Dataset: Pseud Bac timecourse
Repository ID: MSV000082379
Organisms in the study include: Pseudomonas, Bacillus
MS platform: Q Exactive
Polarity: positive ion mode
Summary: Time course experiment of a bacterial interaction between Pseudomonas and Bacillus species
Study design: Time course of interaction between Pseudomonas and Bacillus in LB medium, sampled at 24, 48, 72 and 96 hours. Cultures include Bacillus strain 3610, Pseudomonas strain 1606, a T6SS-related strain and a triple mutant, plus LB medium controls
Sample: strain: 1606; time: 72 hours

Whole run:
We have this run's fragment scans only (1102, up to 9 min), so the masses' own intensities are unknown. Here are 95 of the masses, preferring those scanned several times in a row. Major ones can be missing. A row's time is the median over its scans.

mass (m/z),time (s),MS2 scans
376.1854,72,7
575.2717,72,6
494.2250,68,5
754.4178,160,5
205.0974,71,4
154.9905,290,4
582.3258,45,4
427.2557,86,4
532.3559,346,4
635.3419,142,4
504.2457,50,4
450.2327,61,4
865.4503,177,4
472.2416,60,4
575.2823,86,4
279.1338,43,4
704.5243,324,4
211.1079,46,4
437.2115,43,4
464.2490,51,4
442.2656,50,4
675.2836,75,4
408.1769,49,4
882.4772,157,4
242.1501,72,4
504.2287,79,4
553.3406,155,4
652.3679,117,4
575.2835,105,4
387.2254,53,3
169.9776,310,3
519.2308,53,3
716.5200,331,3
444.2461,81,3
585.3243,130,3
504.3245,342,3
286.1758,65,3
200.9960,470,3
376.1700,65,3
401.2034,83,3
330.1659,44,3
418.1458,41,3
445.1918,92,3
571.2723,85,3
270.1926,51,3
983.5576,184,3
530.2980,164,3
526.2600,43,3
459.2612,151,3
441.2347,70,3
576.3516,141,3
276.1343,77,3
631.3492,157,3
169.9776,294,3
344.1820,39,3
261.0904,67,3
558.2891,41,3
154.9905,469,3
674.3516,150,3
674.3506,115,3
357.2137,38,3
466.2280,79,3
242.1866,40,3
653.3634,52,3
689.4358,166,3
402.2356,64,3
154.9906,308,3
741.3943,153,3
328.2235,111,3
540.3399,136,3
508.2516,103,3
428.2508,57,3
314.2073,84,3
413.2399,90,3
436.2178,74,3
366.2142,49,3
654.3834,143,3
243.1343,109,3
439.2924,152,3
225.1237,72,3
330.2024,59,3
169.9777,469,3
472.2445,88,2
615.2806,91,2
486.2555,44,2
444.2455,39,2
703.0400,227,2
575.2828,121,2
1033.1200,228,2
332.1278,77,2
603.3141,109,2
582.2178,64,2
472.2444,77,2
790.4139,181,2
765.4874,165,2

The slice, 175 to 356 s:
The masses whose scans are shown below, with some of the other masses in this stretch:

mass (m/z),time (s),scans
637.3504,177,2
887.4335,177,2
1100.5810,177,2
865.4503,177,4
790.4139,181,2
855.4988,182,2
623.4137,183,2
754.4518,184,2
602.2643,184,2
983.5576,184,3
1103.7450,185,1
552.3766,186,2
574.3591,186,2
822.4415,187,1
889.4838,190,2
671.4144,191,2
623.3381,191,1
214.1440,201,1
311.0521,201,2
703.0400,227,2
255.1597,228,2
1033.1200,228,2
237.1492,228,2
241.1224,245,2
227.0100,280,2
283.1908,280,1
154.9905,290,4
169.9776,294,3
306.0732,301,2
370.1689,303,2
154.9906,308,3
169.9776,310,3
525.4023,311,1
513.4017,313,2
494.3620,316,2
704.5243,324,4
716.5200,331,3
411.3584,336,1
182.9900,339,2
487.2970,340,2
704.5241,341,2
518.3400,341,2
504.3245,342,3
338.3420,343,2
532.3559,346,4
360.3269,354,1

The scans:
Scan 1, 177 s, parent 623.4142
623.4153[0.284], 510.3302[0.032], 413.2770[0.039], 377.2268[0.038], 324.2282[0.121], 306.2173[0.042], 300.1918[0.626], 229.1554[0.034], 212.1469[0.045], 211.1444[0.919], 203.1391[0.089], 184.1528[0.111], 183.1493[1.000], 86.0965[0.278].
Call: C31H55N6O7+; most likely C31H54N6O7 as [M+H]+. No structure assigned.
Annotated peaks: 86.0965 C5H12N+; 183.1493 C10H19N2O+; 203.1391 C9H19N2O3+; 211.1444 C11H19N2O2+; 300.1918 C14H26N3O4+; 306.2173 C17H28N3O2+; 324.2282 C17H30N3O3+; 623.4153 precursor

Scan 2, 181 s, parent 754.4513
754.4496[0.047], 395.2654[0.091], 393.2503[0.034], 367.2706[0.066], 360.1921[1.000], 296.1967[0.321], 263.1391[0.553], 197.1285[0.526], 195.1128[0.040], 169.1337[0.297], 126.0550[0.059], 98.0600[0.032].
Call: Composition C39H60N7O8+; not identified further. Class: Polypeptides.
Annotated peaks: 126.0550 C6H8NO2+; 169.1337 C9H17N2O+; 197.1285 C10H17N2O2+; 263.1391 C14H19N2O3+; 296.1967 C15H26N3O3+; 754.4496 precursor

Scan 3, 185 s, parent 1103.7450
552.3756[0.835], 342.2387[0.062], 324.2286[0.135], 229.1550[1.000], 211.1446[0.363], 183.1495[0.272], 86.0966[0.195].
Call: Composition C56H99N10O12+; not identified further.
Annotated peaks: 86.0966 C5H12N+; 183.1495 C10H19N2O+; 211.1446 C11H19N2O2+; 229.1550 C11H21N2O3+; 324.2286 C17H30N3O3+

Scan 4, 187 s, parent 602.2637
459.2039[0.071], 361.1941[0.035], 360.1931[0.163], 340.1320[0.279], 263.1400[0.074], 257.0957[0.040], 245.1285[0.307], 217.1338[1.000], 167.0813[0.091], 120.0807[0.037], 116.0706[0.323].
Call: C29H40N5O7S+; most likely C29H39N5O7S as [M+H]+. No structure assigned.
Annotated peaks: 116.0706 C5H10NO2+; 167.0813 C8H11N2O2+; 217.1338 C13H17N2O+; 245.1285 C14H17N2O2+; 263.1400 C14H19N2O3+; 340.1320 C15H22N3O4S+; 459.2039 C26H27N4O4+
Structure candidates for C29H39N5O7S [M+H]+, most likely first: 22% CSCCC(NC(=O)C1CCC(=O)N1)C(=O)N1CCCC1C(=O)NC(Cc1ccccc1)C(=O)N1CCCC1C(=O)O (in silico); 78% other

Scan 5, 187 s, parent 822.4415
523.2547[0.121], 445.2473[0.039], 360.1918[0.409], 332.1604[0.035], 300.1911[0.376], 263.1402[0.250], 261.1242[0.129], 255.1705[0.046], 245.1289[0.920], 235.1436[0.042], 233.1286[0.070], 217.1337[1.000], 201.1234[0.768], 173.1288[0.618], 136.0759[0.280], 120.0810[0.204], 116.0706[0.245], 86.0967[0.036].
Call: C42H60N7O10+; most likely C42H59N7O10 as [M+H]+. No structure assigned. Class: Carboxylic acids and derivatives.
Annotated peaks: 116.0706 C5H10NO2+; 120.0810 C8H10N+; 136.0759 C8H10NO+; 173.1288 C8H17N2O2+; 201.1234 C9H17N2O3+; 217.1337 C13H17N2O+; 233.1286 C13H17N2O2+; 235.1436 C13H19N2O2+; 245.1289 C14H17N2O2+; 255.1705 C13H23N2O3+; 261.1242 C14H17N2O3+; 263.1402 C14H19N2O3+; 300.1911 C14H26N3O4+
Structure candidates for C42H59N7O10 [M+H]+, most likely first: 8% CC(C)CC(NC(=O)C(N)CO)C(=O)NC(C(=O)NC(Cc1ccc(O)cc1)C(=O)N1CCCC1C(=O)NC(Cc1ccccc1)C(=O)N1CCCC1C(=O)O)C(C)C (in silico); 3% CCC(C)C(NC(=O)C(N)CO)C(=O)NC(C(=O)NC(Cc1ccc(O)cc1)C(=O)N1CCCC1C(=O)NC(Cc1ccccc1)C(=O)N1CCCC1C(=O)O)C(C)C (in silico); 89% other

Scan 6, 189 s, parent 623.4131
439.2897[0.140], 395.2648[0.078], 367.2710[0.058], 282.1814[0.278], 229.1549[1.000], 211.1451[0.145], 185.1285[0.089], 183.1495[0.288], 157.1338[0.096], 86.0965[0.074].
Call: Tentative composition C31H55N6O7+. This scan alone may not settle the call.
Annotated peaks: 86.0965 C5H12N+; 157.1338 C8H17N2O+; 183.1495 C10H19N2O+; 185.1285 C9H17N2O2+; 211.1451 C11H19N2O2+; 229.1549 C11H21N2O3+; 282.1814 C14H24N3O3+; 395.2648 C20H35N4O4+

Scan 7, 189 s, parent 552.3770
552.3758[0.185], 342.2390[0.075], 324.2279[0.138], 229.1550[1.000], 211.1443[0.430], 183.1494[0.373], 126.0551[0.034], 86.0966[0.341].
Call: C28H50N5O6+; most likely C28H49N5O6 as [M+H]+. No structure assigned. Class: Carboxylic acids and derivatives.
Annotated peaks: 86.0966 C5H12N+; 183.1494 C10H19N2O+; 211.1443 C11H19N2O2+; 229.1550 C11H21N2O3+; 324.2279 C17H30N3O3+; 342.2390 C17H32N3O4+; 552.3758 precursor
Structure candidates for C28H49N5O6 [M+H]+, most likely first: 33% CC(C)CC(N)C(=O)N1CCCC1C(=O)NC(CC(C)C)C(=O)N1CCCC1C(=O)NC(CC(C)C)C(=O)O; 10% CCC(C)C(N)C(=O)N1CCCC1C(=O)NC(C(=O)N1CCCC1C(=O)NC(C(=O)O)C(C)CC)C(C)CC (in silico); 57% other

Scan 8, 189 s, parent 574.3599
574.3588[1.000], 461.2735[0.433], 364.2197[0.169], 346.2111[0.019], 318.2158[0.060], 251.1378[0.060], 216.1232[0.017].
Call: Appears at about the same time as scan 7, and together they fit one molecule, C28H49N5O6, as [M+H]+ there and [M+Na]+ here. That would make the ion C28H49N5NaO6+.
Annotated peaks: 318.2158 C16H29N3NaO2+; 461.2735 C22H38N4NaO5+; 574.3588 precursor
Structure candidates for C28H49N5O6 [M+Na]+, most likely first: 14% CCC(C)C(N)C(=O)N1CCCC1C(=O)NC(C(=O)N1CCCC1C(=O)NC(C(=O)O)C(C)CC)C(C)CC (in silico); 7% CC(C)CC(N)C(=O)N1CCCC1C(=O)NC(CC(C)C)C(=O)N1CCCC1C(=O)NC(CC(C)C)C(=O)O; 79% other

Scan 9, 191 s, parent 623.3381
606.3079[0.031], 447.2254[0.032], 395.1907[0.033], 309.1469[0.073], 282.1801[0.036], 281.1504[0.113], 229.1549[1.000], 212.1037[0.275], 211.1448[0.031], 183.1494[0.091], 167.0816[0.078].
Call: C29H47N6O9+; most likely C29H46N6O9 as [M+H]+. No structure assigned.
Annotated peaks: 167.0816 C8H11N2O2+; 183.1494 C10H19N2O+; 212.1037 C9H14N3O3+; 229.1549 C11H21N2O3+; 309.1469 C16H17N6O+

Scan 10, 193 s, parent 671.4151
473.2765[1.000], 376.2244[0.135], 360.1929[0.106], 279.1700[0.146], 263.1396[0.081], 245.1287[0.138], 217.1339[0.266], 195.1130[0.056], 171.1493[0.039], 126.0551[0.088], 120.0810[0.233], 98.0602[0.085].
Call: C35H55N6O7+; most likely C35H54N6O7 as [M+H]+. No structure assigned. Class: Polypeptides.
Annotated peaks: 98.0602 C5H8NO+; 120.0810 C8H10N+; 126.0551 C6H8NO2+; 195.1130 C10H15N2O2+; 217.1339 C13H17N2O+; 245.1287 C14H17N2O2+; 263.1396 C14H19N2O3+; 279.1700 C15H23N2O3+; 360.1929 C19H26N3O4+; 376.2244 C20H30N3O4+; 473.2765 C25H37N4O5+
Structure candidates for C35H54N6O7 [M+H]+, most likely first: 47% CC(C)CC(NC(=O)C(Cc1ccccc1)NC(=O)C1CCCN1C(=O)C1CCCN1C(=O)C(NC(=O)C(N)C(C)C)C(C)C)C(=O)O; 3% CCC(C)C(NC(=O)C(Cc1ccccc1)NC(=O)C1CCCN1C(=O)C1CCCN1C(=O)C(NC(=O)C(N)C(C)C)C(C)C)C(=O)O (in silico); 50% other

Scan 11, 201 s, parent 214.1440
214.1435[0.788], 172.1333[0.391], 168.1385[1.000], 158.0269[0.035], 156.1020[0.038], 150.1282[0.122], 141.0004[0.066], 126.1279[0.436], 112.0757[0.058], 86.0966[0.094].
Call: C11H20NO3+; most likely C11H19NO3 as [M+H]+. No structure assigned. Class: Carboxylic acids and derivatives.
Annotated peaks: 86.0966 C5H12N+; 112.0757 C6H10NO+; 126.1279 C8H16N+ (loss of C3H4O3); 150.1282 C10H16N+ (loss of CH2O2 + H2O); 168.1385 C10H18NO+ (loss of CH2O2); 172.1333 C9H18NO2+ (loss of C2H2O); 214.1435 precursor
Structure candidates for C11H19NO3 [M+H]+, most likely first: 30% 4-methyl-2-[[(Z)-4-oxopent-2-en-2-yl]amino]pentanoic acid, CC(=O)C=C(C)NC(CC(C)C)C(=O)O; 3% CCC(C)C(NC(C)=CC(C)=O)C(=O)O (in silico); 67% other

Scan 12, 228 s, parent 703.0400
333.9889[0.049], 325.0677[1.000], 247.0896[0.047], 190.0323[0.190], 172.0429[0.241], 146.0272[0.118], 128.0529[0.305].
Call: Ion C19H22F3N2O21S+; neutral C19H21F3N2O21S, RDBE 9; structure open.
Annotated peaks: 128.0529 C6H10NS+; 146.0272 C5H8NO2S+; 172.0429 C7H10NO2S+

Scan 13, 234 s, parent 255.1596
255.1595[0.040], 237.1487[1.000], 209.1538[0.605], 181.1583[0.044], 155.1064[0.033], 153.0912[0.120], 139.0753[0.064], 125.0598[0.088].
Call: C14H23O4+; most likely C14H22O4 as [M+H]+. No structure assigned.
Annotated peaks: 125.0598 C7H9O2+; 139.0753 C8H11O2+; 153.0912 C9H13O2+; 181.1583 C12H21O+ (loss of C2H2O3); 209.1538 C13H21O2+ (loss of CH2O2); 237.1487 C14H21O3+ (loss of H2O); 255.1595 precursor

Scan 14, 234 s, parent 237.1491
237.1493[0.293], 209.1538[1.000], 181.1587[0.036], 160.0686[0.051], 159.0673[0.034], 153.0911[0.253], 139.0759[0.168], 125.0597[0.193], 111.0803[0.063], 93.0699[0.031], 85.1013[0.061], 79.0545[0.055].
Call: Elutes with scan 13, and the two masses fit one molecule, C14H22O4, as [M+H]+ there and [M+H-H2O]+ here. So this ion is probably C14H21O3+.
Annotated peaks: 79.0545 C6H7+; 85.1013 C6H13+; 111.0803 C7H11O+; 125.0597 C7H9O2+; 139.0759 C8H11O2+ (loss of C6H10O); 153.0911 C9H13O2+ (loss of C5H8O); 209.1538 C13H21O2+ (loss of CO); 237.1493 precursor

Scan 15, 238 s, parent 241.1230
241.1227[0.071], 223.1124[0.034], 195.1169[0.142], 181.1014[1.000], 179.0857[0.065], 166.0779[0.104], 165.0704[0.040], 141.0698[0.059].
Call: Composition C16H17O2+; not identified further.
Annotated peaks: 141.0698 C11H9+; 166.0779 C13H10+•; 179.0857 C14H11+ (loss of C2H6O2); 181.1014 C14H13+ (loss of C2H4O2); 195.1169 C15H15+ (loss of CH2O2); 241.1227 precursor

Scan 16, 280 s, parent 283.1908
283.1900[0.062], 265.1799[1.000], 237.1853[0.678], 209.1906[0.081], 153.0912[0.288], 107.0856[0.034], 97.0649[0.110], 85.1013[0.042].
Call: C16H27O4+; most likely C16H26O4 as [M+H]+. No structure assigned.
Annotated peaks: 85.1013 C6H13+; 97.0649 C6H9O+; 153.0912 C9H13O2+; 209.1906 C14H25O+ (loss of C2H2O3); 237.1853 C15H25O2+ (loss of CH2O2); 265.1799 C16H25O3+ (loss of H2O); 283.1900 precursor

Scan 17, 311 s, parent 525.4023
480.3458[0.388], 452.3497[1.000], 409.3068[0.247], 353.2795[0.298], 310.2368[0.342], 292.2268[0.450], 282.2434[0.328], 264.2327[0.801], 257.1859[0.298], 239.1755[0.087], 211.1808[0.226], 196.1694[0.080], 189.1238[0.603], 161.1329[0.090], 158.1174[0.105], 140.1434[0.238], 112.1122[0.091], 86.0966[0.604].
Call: Tentative composition C28H53N4O5+. This scan alone may not settle the call.
Annotated peaks: 86.0966 C5H12N+; 112.1122 C7H14N+; 140.1434 C9H18N+; 158.1174 C8H16NO2+; 161.1329 C12H17+; 189.1238 C8H17N2O3+; 196.1694 C12H22NO+; 211.1808 C12H23N2O+; 239.1755 C13H23N2O2+; 257.1859 C13H25N2O3+; 264.2327 C17H30NO+; 282.2434 C17H32NO2+; 292.2268 C18H30NO2+; 353.2795 C20H37N2O3+; 409.3068 C23H41N2O4+; 452.3497 C25H46N3O4+ (loss of C3H7NO); 480.3458 C26H46N3O5+ (loss of C2H7N)

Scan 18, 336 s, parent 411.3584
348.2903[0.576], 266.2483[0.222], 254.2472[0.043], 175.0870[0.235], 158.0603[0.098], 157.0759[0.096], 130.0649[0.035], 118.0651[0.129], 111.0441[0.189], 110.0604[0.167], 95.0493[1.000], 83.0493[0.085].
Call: Tentative composition C24H47N2O3+. This ion alone may not settle the call.
Annotated peaks: 83.0493 C5H7O+; 95.0493 C6H7O+; 110.0604 C6H8NO+; 111.0441 C6H7O2+; 118.0651 C8H8N+; 254.2472 C16H32NO+; 266.2483 C17H32NO+; 348.2903 C22H38NO2+

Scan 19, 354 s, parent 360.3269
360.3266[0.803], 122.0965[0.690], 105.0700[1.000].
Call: Tentatively C16 0 N-Acyl 2-phenylethylamine, CCCCCCCCCCCCCCCC(=O)NCCc1ccccc1 or a related isomer (C24H41NO, [M+H]+).
Annotated peaks: 105.0700 C8H9+; 122.0965 C8H12N+; 360.3266 precursor

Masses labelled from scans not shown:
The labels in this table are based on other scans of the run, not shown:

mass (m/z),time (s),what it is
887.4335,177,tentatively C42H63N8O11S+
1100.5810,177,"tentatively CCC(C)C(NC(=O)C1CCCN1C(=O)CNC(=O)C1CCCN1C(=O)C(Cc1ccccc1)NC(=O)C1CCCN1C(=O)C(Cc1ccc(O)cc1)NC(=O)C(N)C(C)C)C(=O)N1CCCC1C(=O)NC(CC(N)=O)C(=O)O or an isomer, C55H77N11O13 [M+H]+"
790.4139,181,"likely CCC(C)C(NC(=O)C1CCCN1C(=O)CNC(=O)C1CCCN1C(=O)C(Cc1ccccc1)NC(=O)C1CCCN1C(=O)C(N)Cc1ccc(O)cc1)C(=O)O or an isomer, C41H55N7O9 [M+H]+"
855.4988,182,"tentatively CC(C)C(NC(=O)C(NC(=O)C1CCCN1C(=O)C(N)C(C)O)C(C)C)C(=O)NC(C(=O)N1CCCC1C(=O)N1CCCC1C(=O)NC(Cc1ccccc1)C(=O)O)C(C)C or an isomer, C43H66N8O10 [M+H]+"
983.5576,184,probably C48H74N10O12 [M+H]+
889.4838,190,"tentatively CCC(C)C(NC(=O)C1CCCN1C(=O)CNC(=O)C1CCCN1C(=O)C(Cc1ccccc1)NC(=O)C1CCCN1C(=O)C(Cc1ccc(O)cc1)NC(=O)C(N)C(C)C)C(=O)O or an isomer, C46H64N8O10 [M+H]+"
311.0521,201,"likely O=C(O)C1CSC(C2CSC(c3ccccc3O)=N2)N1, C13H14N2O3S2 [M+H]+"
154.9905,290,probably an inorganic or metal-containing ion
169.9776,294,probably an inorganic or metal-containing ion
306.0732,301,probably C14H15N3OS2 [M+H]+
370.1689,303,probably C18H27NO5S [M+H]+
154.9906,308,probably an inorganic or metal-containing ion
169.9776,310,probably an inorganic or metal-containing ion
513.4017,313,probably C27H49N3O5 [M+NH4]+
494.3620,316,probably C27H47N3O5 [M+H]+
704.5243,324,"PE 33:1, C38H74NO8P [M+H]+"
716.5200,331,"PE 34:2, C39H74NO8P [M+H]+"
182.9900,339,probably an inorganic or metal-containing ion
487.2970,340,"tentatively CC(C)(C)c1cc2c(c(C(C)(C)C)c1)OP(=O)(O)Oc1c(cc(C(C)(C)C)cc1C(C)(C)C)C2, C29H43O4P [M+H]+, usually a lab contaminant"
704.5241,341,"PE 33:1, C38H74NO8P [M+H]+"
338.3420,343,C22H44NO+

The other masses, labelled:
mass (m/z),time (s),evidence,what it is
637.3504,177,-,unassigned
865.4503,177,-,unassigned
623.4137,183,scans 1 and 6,probably C31H54N6O7 [M+H]+
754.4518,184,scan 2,C39H60N7O8+
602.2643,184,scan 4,probably C29H39N5O7S [M+H]+
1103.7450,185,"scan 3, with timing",probably [2M+H]+ of the molecule that gives 552.3766 (C28H49N5O6)
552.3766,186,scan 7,probably C28H49N5O6 [M+H]+
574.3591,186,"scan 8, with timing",probably [M+Na]+ of the molecule that gives 552.3766 (C28H49N5O6)
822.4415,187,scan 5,probably C42H59N7O10 [M+H]+
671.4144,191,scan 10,probably C35H54N6O7 [M+H]+
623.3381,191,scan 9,probably C29H46N6O9 [M+H]+
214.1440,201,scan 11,probably C11H19NO3 [M+H]+
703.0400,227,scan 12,C19H22F3N2O21S+
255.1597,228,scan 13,probably C14H22O4 [M+H]+
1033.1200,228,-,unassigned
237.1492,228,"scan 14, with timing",probably [M+H-H2O]+ of the molecule that gives 255.1597 (C14H22O4)
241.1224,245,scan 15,C16H17O2+
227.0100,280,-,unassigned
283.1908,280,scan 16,probably C16H26O4 [M+H]+
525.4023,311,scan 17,tentatively C28H53N4O5+
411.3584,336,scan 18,tentatively C24H47N2O3+
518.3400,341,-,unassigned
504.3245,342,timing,"probably [M+NH4]+ of the molecule that gives 487.2970 (C29H43O4P), usually a lab contaminant"
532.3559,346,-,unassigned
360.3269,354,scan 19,"tentatively C16 0 N-Acyl 2-phenylethylamine or an isomer, C24H41NO [M+H]+"

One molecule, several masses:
- At 186 s, 3 masses probably come from one molecule, C28H49N5O6: 552.3766 [M+H]+, 574.3591 [M+Na]+ and 1103.7450 [2M+H]+.
- At 228 s, 2 masses probably come from one molecule, C14H22O4: 255.1597 [M+H]+ and 237.1492 [M+H-H2O]+.
- At 340 s, 2 masses probably come from one molecule, tentatively CC(C)(C)c1cc2c(c(C(C)(C)C)c1)OP(=O)(O)Oc1c(cc(C(C)(C)C)cc1C(C)(C)C)C2 (C29H43O4P), usually a lab contaminant: 487.2970 [M+H]+ and 504.3245 [M+NH4]+.